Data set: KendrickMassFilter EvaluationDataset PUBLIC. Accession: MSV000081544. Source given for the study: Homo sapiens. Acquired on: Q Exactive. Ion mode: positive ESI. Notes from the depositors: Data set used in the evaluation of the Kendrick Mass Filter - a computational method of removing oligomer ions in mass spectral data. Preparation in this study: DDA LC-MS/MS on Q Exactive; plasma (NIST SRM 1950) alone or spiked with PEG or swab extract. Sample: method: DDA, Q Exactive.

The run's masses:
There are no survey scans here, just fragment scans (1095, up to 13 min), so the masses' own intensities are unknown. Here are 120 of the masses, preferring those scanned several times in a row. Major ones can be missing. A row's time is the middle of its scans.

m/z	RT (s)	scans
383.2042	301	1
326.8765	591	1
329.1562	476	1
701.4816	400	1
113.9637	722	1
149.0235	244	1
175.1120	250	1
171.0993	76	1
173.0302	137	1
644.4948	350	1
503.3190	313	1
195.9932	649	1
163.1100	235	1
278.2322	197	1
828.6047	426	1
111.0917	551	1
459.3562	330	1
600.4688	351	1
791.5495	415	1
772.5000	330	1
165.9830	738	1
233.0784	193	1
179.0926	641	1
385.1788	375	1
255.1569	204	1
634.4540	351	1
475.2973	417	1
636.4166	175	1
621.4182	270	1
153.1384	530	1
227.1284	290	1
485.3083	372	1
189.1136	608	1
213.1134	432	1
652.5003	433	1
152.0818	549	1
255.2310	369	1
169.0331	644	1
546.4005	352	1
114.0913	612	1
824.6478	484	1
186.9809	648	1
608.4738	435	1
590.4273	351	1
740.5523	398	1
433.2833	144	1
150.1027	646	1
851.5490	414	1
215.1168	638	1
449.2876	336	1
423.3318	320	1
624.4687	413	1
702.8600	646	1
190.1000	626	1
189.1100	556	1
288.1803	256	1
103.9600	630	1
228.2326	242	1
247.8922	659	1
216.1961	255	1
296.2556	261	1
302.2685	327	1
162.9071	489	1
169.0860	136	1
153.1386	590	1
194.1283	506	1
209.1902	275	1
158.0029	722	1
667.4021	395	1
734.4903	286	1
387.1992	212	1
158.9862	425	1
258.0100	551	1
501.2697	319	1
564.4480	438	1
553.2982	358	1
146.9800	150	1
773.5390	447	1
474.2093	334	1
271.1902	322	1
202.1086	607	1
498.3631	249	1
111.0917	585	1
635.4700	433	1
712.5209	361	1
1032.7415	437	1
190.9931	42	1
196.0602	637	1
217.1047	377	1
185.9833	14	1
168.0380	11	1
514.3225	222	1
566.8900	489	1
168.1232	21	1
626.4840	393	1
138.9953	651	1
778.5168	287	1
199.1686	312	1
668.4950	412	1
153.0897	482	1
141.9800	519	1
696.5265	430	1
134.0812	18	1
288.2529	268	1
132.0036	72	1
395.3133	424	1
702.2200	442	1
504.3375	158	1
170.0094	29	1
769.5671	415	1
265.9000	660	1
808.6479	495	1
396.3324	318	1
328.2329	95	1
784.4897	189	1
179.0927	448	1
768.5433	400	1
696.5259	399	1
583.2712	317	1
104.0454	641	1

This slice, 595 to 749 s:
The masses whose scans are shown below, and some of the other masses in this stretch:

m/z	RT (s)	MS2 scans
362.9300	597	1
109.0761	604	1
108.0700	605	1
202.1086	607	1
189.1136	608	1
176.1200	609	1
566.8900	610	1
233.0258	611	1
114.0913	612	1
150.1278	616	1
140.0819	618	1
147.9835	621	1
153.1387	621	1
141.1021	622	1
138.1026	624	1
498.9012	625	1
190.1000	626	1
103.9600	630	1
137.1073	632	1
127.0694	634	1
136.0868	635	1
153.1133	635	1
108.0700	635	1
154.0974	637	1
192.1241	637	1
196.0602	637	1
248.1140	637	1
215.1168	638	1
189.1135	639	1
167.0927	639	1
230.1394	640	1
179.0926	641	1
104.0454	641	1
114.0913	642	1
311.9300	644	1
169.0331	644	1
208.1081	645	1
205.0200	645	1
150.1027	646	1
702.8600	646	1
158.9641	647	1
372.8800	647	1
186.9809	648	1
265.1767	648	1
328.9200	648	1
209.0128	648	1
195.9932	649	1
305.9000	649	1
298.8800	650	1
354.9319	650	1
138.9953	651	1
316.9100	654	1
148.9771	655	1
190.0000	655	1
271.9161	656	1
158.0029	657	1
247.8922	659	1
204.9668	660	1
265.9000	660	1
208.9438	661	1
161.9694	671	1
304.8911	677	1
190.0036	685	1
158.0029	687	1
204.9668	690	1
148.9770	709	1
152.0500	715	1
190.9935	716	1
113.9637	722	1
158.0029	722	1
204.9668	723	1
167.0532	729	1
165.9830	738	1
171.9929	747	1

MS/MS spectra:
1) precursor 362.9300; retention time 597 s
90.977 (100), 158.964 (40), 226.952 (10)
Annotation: Likely salt cluster ion.

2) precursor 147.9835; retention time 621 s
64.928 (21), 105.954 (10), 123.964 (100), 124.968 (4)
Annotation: Likely inorganic or metal-containing ion.

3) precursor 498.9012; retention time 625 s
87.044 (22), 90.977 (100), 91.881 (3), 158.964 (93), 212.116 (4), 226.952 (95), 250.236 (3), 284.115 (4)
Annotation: Likely salt cluster ion.

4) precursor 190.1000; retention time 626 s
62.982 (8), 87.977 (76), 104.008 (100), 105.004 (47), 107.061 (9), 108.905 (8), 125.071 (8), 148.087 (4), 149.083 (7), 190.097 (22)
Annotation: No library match. No confident formula.

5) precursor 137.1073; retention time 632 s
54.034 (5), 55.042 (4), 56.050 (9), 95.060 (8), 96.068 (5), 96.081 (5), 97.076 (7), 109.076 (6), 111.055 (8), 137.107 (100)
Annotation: Ion formula C8H13N2+; adduct and structure open.
Peak formulas, by exact mass:
- m/z 137.107 C8H13N2+ (precursor)
- m/z 109.076 C6H9N2+ (loss of C2H4)
- m/z 97.076 C5H9N2+ (loss of C3H4)
- m/z 96.081 C6H10N+ (loss of C2H3N)
- m/z 95.060 C5H7N2+ (loss of C3H6)
- m/z 56.050 C3H6N+ (loss of C5H7N)
- m/z 54.034 C3H4N+ (loss of C5H9N)

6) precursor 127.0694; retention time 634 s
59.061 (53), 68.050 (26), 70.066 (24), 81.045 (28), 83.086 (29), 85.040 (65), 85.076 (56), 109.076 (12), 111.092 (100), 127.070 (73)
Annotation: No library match. No confident formula.

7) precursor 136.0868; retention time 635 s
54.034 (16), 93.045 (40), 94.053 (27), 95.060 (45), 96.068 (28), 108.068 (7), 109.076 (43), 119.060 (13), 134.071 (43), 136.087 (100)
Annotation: Ion formula C7H10N3+; adduct and structure open.
Peak formulas, by exact mass:
- m/z 136.087 C7H10N3+ (precursor)
- m/z 119.060 C7H7N2+ (loss of NH3)
- m/z 109.076 C6H9N2+ (loss of HCN)
- m/z 108.068 C6H8N2+•
- m/z 95.060 C5H7N2+ (loss of C2H3N)
- m/z 94.053 C5H6N2+•
- m/z 93.045 C5H5N2+ (loss of C2H5N)
- m/z 54.034 C3H4N+ (loss of C4H6N2)

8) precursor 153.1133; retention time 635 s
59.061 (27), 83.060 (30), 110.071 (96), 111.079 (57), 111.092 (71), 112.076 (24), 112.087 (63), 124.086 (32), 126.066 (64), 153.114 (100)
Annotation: Ion formula C7H13N4+; adduct and structure open.
Peak formulas, by exact mass:
- m/z 153.114 C7H13N4+ (precursor)
- m/z 124.086 C6H10N3+ (loss of CH3N)
- m/z 112.087 C5H10N3+ (loss of C2H3N)
- m/z 111.092 C6H11N2+ (loss of CH2N2)
- m/z 110.071 C5H8N3+ (loss of C2H5N)
- m/z 83.060 C4H7N2+ (loss of C3H6N2)
- m/z 59.061 C2H7N2+ (loss of C5H6N2)

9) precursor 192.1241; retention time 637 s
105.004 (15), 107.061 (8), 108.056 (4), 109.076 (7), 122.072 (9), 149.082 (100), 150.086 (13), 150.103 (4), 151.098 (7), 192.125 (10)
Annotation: Ion formula C9H14N5+; adduct and structure open.
Peak formulas, by exact mass:
- m/z 192.125 C9H14N5+ (precursor)
- m/z 151.098 C7H11N4+ (loss of C2H3N)
- m/z 150.103 C8H12N3+ (loss of CH2N2)
- m/z 149.082 C7H9N4+ (loss of C2H5N)
- m/z 122.072 C6H8N3+ (loss of C3H6N2)
- m/z 109.076 C6H9N2+ (loss of C3H5N3)
- m/z 108.056 C5H6N3+ (loss of C4H8N2)
- m/z 107.061 C6H7N2+ (loss of C3H7N3)

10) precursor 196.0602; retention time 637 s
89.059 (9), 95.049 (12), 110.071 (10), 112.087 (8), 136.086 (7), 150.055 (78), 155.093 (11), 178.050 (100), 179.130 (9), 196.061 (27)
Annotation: [M+H]+ of C9H9NO4; best candidate, uncertain: 2-Hydroxy-7-methoxy-2H-1,4-benzoxazin-3(4H)-one, COc1ccc2c(c1)OC(O)C(=O)N2.
Peak formulas, by exact mass:
- m/z 196.061 C9H10NO4+ (precursor)
- m/z 178.050 C9H8NO3+ (loss of H2O)
- m/z 150.055 C8H8NO2+ (loss of CH2O2)
- m/z 95.049 C6H7O+ (loss of C3H3NO3)
Ranked candidates for C9H9NO4 [M+H]+:
- 52% 2-Hydroxy-7-methoxy-2H-1,4-benzoxazin-3(4H)-one, COc1ccc2c(c1)OC(O)C(=O)N2
- 48% none of these

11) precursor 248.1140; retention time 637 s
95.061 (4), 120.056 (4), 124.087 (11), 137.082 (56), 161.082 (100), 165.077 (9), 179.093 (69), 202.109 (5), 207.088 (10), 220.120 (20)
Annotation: Tentative composition C11H14N5O2+.
Peak formulas, by exact mass:
- m/z 220.120 C10H14N5O+ (loss of CO)
- m/z 207.088 C9H11N4O2+ (loss of C2H3N)
- m/z 202.109 C10H12N5+ (loss of CH2O2)
- m/z 179.093 C8H11N4O+ (loss of C3H3NO)
- m/z 165.077 C7H9N4O+ (loss of C4H5NO)
- m/z 161.082 C8H9N4+ (loss of C3H5NO2)
- m/z 137.082 C6H9N4+ (loss of C5H5NO2)
- m/z 124.087 C6H10N3+ (loss of C5H4N2O2)
- m/z 95.061 C5H7N2+ (loss of C6H7N3O2)

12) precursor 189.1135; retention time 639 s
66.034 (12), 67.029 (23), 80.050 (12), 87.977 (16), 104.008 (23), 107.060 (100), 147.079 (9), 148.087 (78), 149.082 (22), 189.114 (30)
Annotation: Ion formula C10H13N4+; adduct and structure open.
Peak formulas, by exact mass:
- m/z 189.114 C10H13N4+ (precursor)
- m/z 149.082 C7H9N4+ (loss of C3H4)
- m/z 148.087 C8H10N3+ (loss of C2H3N)
- m/z 107.060 C6H7N2+ (loss of C4H6N2)
- m/z 80.050 C5H6N+ (loss of C5H7N3)
- m/z 67.029 C3H3N2+ (loss of C7H10N2)
- m/z 66.034 C4H4N+ (loss of C6H9N3)

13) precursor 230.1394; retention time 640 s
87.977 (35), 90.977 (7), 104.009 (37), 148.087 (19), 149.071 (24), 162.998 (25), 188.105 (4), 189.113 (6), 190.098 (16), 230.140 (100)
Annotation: Ion formula C12H16N5+; adduct and structure open. This scan alone may not settle the call. Some main peaks are unassigned, so the spectrum may be mixed.

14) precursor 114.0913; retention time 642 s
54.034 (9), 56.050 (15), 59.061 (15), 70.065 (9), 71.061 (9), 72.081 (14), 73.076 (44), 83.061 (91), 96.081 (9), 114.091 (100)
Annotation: Likely formula C6H11NO ([M+H]+, ion C6H12NO+).

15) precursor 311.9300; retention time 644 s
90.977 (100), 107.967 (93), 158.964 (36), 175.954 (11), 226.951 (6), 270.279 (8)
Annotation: Likely inorganic or metal-containing ion.

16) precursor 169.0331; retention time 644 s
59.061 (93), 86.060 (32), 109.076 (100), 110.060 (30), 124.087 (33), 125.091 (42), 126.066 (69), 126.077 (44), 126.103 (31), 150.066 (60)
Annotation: Tentative composition C3H6N4NaO3+. The call may need more than this one scan. Some main peaks are unassigned, so the spectrum may be mixed.

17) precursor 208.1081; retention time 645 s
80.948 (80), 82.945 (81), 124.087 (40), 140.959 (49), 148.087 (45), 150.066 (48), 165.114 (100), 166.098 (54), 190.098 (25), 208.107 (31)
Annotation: Likely formula C10H13N3O2 ([M+H]+, ion C10H14N3O2+).

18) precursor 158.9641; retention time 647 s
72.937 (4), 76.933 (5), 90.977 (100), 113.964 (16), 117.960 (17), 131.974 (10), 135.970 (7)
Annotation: Likely salt cluster ion.

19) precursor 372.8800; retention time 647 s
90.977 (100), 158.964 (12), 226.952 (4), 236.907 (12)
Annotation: Likely inorganic or metal-containing ion.

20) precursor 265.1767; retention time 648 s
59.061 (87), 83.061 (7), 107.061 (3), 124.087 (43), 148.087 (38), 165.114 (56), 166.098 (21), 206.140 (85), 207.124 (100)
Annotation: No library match. No confident formula. By mass alone: 166.098 C8H12N3O+, 165.114 C8H13N4+, 148.087 C8H10N3+, 124.087 C6H10N3+, 59.061 C2H7N2+.

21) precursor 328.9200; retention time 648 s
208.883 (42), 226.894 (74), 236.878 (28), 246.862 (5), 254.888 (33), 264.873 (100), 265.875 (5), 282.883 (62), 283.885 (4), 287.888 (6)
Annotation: Likely inorganic or metal-containing ion.

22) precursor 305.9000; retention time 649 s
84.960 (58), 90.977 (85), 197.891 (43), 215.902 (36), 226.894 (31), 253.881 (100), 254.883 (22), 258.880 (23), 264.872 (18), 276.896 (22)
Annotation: Likely inorganic or metal-containing ion.

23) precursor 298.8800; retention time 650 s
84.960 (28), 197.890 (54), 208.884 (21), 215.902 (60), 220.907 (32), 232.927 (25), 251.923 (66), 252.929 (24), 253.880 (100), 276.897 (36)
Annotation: Likely inorganic or metal-containing ion.

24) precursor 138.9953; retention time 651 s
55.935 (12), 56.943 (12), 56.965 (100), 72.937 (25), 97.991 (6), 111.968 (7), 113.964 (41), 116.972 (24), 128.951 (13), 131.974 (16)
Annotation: Likely inorganic or metal-containing ion.

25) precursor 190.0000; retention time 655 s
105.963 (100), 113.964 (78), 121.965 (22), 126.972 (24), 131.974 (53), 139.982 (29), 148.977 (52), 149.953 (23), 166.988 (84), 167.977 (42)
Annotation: Likely inorganic or metal-containing ion.

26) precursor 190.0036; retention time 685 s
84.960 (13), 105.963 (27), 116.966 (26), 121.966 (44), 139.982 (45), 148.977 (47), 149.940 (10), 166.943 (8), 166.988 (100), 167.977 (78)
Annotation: Likely inorganic or metal-containing ion.

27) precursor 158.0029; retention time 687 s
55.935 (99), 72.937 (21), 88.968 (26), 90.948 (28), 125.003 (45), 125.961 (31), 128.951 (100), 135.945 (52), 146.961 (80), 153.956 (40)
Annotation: Likely inorganic or metal-containing ion.

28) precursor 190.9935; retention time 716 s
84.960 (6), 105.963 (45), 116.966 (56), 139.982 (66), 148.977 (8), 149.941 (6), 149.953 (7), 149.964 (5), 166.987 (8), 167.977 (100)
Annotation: Likely inorganic or metal-containing ion.

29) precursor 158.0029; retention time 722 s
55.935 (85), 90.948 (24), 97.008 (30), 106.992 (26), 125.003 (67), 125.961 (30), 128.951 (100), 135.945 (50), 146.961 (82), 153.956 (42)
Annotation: Likely inorganic or metal-containing ion.

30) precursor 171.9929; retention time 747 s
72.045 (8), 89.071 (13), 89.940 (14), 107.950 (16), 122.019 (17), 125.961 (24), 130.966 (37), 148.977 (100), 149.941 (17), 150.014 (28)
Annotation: Likely inorganic or metal-containing ion.

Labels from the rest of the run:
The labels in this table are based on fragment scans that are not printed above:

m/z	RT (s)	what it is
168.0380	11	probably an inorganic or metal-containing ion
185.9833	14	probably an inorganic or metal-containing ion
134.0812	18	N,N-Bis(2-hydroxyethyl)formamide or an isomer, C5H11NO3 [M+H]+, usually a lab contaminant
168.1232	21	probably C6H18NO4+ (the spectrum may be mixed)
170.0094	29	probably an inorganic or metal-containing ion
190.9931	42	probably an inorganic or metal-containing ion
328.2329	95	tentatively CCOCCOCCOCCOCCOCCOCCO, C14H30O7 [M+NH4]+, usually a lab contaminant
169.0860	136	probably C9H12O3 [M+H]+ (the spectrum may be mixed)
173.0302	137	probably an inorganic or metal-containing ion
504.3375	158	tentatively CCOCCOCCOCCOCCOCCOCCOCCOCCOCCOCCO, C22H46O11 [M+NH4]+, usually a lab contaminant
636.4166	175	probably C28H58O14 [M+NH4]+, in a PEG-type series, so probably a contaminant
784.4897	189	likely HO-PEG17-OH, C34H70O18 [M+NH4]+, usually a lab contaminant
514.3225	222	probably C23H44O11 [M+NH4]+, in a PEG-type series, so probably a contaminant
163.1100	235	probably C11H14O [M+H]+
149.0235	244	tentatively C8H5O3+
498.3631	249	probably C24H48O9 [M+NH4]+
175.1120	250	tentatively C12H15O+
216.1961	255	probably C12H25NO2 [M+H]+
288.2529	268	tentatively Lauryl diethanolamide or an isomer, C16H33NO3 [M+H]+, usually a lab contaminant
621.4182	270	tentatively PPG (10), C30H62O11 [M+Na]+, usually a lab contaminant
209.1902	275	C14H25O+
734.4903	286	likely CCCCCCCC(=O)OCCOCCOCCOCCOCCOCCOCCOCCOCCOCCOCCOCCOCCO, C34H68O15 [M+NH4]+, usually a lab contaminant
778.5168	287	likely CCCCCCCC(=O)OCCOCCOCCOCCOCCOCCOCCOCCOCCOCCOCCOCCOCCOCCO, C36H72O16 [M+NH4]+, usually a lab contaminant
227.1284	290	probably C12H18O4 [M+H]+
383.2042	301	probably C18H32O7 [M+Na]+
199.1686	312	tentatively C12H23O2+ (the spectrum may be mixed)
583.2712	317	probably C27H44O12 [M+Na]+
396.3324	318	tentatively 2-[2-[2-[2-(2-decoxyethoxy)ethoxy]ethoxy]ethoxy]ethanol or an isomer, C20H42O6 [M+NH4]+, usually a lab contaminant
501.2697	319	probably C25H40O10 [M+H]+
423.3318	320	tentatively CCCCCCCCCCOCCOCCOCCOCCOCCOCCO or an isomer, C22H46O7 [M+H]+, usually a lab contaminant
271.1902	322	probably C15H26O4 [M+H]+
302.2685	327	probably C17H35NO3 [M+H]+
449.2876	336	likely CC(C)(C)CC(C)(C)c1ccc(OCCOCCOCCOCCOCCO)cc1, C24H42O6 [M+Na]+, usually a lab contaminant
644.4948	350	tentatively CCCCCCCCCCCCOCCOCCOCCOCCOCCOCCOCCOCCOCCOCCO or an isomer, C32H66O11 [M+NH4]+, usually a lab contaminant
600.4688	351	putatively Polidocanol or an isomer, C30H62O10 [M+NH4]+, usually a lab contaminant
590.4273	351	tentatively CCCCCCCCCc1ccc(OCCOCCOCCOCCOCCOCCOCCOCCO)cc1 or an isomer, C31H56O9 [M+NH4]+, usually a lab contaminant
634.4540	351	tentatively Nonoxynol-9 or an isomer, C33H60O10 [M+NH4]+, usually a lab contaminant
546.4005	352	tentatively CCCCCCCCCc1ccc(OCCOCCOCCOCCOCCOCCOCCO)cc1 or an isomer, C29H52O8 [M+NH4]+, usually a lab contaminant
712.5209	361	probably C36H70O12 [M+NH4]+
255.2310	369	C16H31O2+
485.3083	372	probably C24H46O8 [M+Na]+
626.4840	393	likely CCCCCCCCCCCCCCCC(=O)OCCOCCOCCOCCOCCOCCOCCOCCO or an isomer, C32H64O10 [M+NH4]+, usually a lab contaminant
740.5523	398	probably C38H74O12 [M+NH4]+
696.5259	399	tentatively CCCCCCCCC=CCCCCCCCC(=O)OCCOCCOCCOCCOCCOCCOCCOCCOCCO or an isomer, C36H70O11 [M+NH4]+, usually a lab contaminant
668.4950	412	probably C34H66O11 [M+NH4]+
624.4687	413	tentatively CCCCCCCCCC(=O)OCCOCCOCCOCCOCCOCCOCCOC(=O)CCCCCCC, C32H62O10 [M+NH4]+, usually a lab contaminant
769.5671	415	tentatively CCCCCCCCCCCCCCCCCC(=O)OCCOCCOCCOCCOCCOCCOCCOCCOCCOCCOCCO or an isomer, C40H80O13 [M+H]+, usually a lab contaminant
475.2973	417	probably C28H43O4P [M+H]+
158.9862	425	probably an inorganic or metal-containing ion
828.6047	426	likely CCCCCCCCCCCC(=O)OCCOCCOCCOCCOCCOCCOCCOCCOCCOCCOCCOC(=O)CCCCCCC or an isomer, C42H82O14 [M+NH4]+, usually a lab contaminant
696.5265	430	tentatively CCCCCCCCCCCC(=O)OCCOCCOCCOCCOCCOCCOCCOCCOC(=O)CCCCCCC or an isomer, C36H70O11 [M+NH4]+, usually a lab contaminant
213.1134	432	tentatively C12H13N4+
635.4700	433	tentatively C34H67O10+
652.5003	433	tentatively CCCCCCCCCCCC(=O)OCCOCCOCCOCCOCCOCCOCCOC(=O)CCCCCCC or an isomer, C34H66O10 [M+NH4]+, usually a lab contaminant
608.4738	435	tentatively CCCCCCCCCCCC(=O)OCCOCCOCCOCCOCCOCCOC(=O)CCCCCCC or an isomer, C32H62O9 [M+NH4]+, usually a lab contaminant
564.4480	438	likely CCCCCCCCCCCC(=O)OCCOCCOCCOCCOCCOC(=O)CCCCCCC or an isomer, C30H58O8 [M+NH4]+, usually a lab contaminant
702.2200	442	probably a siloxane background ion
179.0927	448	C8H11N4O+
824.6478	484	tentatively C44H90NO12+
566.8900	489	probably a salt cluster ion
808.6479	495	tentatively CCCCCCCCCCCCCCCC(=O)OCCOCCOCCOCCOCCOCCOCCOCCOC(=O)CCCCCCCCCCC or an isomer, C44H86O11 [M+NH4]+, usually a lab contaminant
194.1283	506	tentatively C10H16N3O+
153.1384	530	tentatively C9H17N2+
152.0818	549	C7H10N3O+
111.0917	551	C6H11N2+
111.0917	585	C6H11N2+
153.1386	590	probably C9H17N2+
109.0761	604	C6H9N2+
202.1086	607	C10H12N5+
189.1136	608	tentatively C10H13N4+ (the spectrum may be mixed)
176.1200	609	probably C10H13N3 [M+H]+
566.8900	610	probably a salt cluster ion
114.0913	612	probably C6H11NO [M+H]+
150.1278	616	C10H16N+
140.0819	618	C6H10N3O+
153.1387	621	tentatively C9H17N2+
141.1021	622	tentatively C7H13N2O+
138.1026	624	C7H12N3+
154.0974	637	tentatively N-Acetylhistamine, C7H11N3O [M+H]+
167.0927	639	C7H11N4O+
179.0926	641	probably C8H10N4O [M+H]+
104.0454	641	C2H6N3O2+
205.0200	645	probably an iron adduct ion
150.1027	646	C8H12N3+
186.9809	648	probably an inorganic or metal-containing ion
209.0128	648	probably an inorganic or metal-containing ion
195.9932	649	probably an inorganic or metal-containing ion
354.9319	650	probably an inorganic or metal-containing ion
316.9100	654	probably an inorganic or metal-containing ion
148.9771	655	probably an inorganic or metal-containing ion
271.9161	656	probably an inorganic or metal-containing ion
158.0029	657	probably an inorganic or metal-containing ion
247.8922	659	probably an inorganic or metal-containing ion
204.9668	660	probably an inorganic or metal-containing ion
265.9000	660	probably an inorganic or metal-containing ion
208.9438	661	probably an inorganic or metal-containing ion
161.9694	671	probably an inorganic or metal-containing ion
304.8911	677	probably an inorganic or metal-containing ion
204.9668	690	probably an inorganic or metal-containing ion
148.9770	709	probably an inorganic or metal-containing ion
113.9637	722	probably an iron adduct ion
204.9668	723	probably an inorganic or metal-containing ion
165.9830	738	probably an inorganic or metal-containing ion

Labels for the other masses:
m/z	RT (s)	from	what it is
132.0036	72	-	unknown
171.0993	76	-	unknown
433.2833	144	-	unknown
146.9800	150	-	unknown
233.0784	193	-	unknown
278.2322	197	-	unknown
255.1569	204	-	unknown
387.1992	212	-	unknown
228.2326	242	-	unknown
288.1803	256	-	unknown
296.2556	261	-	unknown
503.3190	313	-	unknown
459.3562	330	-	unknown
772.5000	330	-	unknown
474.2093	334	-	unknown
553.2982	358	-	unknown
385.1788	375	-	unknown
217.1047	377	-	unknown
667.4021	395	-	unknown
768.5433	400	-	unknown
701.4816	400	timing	probably [M+Na]+ of the molecule that gives 696.5259 (C36H70O11), usually a lab contaminant
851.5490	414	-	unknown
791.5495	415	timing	probably [M+Na]+ of the molecule that gives 769.5671 (C40H80O13), usually a lab contaminant
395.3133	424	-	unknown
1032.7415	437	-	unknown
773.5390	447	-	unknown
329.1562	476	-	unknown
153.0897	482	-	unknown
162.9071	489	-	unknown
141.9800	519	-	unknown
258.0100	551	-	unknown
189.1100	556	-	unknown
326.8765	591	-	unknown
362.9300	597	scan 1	probably a salt cluster ion
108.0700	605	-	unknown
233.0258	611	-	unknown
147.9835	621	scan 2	probably an inorganic or metal-containing ion
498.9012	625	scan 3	probably a salt cluster ion
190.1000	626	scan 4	unknown
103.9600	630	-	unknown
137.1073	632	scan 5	C8H13N2+
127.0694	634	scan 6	unknown
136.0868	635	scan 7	C7H10N3+
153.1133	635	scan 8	C7H13N4+
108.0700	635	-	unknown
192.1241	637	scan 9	C9H14N5+
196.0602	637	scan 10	tentatively 2-Hydroxy-7-methoxy-2H-1,4-benzoxazin-3(4H)-one, C9H9NO4 [M+H]+
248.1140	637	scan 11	tentatively C11H14N5O2+
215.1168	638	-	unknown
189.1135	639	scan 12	C10H13N4+
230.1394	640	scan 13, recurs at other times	probably C12H16N5+ (the spectrum may be mixed) (perhaps background, or a peak's tail)
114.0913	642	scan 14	probably C6H11NO [M+H]+
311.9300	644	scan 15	probably an inorganic or metal-containing ion
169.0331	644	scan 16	tentatively C3H6N4NaO3+ (the spectrum may be mixed)
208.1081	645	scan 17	probably C10H13N3O2 [M+H]+
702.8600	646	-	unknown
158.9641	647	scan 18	probably a salt cluster ion
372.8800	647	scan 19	probably an inorganic or metal-containing ion
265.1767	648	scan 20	unknown
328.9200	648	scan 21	probably an inorganic or metal-containing ion
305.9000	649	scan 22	probably an inorganic or metal-containing ion
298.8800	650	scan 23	probably an inorganic or metal-containing ion
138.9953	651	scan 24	probably an inorganic or metal-containing ion
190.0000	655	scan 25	probably an inorganic or metal-containing ion
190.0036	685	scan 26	probably an inorganic or metal-containing ion
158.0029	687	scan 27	probably an inorganic or metal-containing ion
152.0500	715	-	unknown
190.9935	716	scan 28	probably an inorganic or metal-containing ion
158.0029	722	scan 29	probably an inorganic or metal-containing ion
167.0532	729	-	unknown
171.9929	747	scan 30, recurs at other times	probably an inorganic or metal-containing ion (perhaps background, or a peak's tail)

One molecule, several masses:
- At 399 s, 2 masses probably come from one molecule, tentatively CCCCCCCCC=CCCCCCCCC(=O)OCCOCCOCCOCCOCCOCCOCCOCCOCCO or an isomer (C36H70O11), usually a lab contaminant: 696.5259 [M+NH4]+ and 701.4816 [M+Na]+.
- At 415 s, 2 masses probably come from one molecule, tentatively CCCCCCCCCCCCCCCCCC(=O)OCCOCCOCCOCCOCCOCCOCCOCCOCCOCCOCCO or an isomer (C40H80O13), usually a lab contaminant: 769.5671 [M+H]+ and 791.5495 [M+Na]+.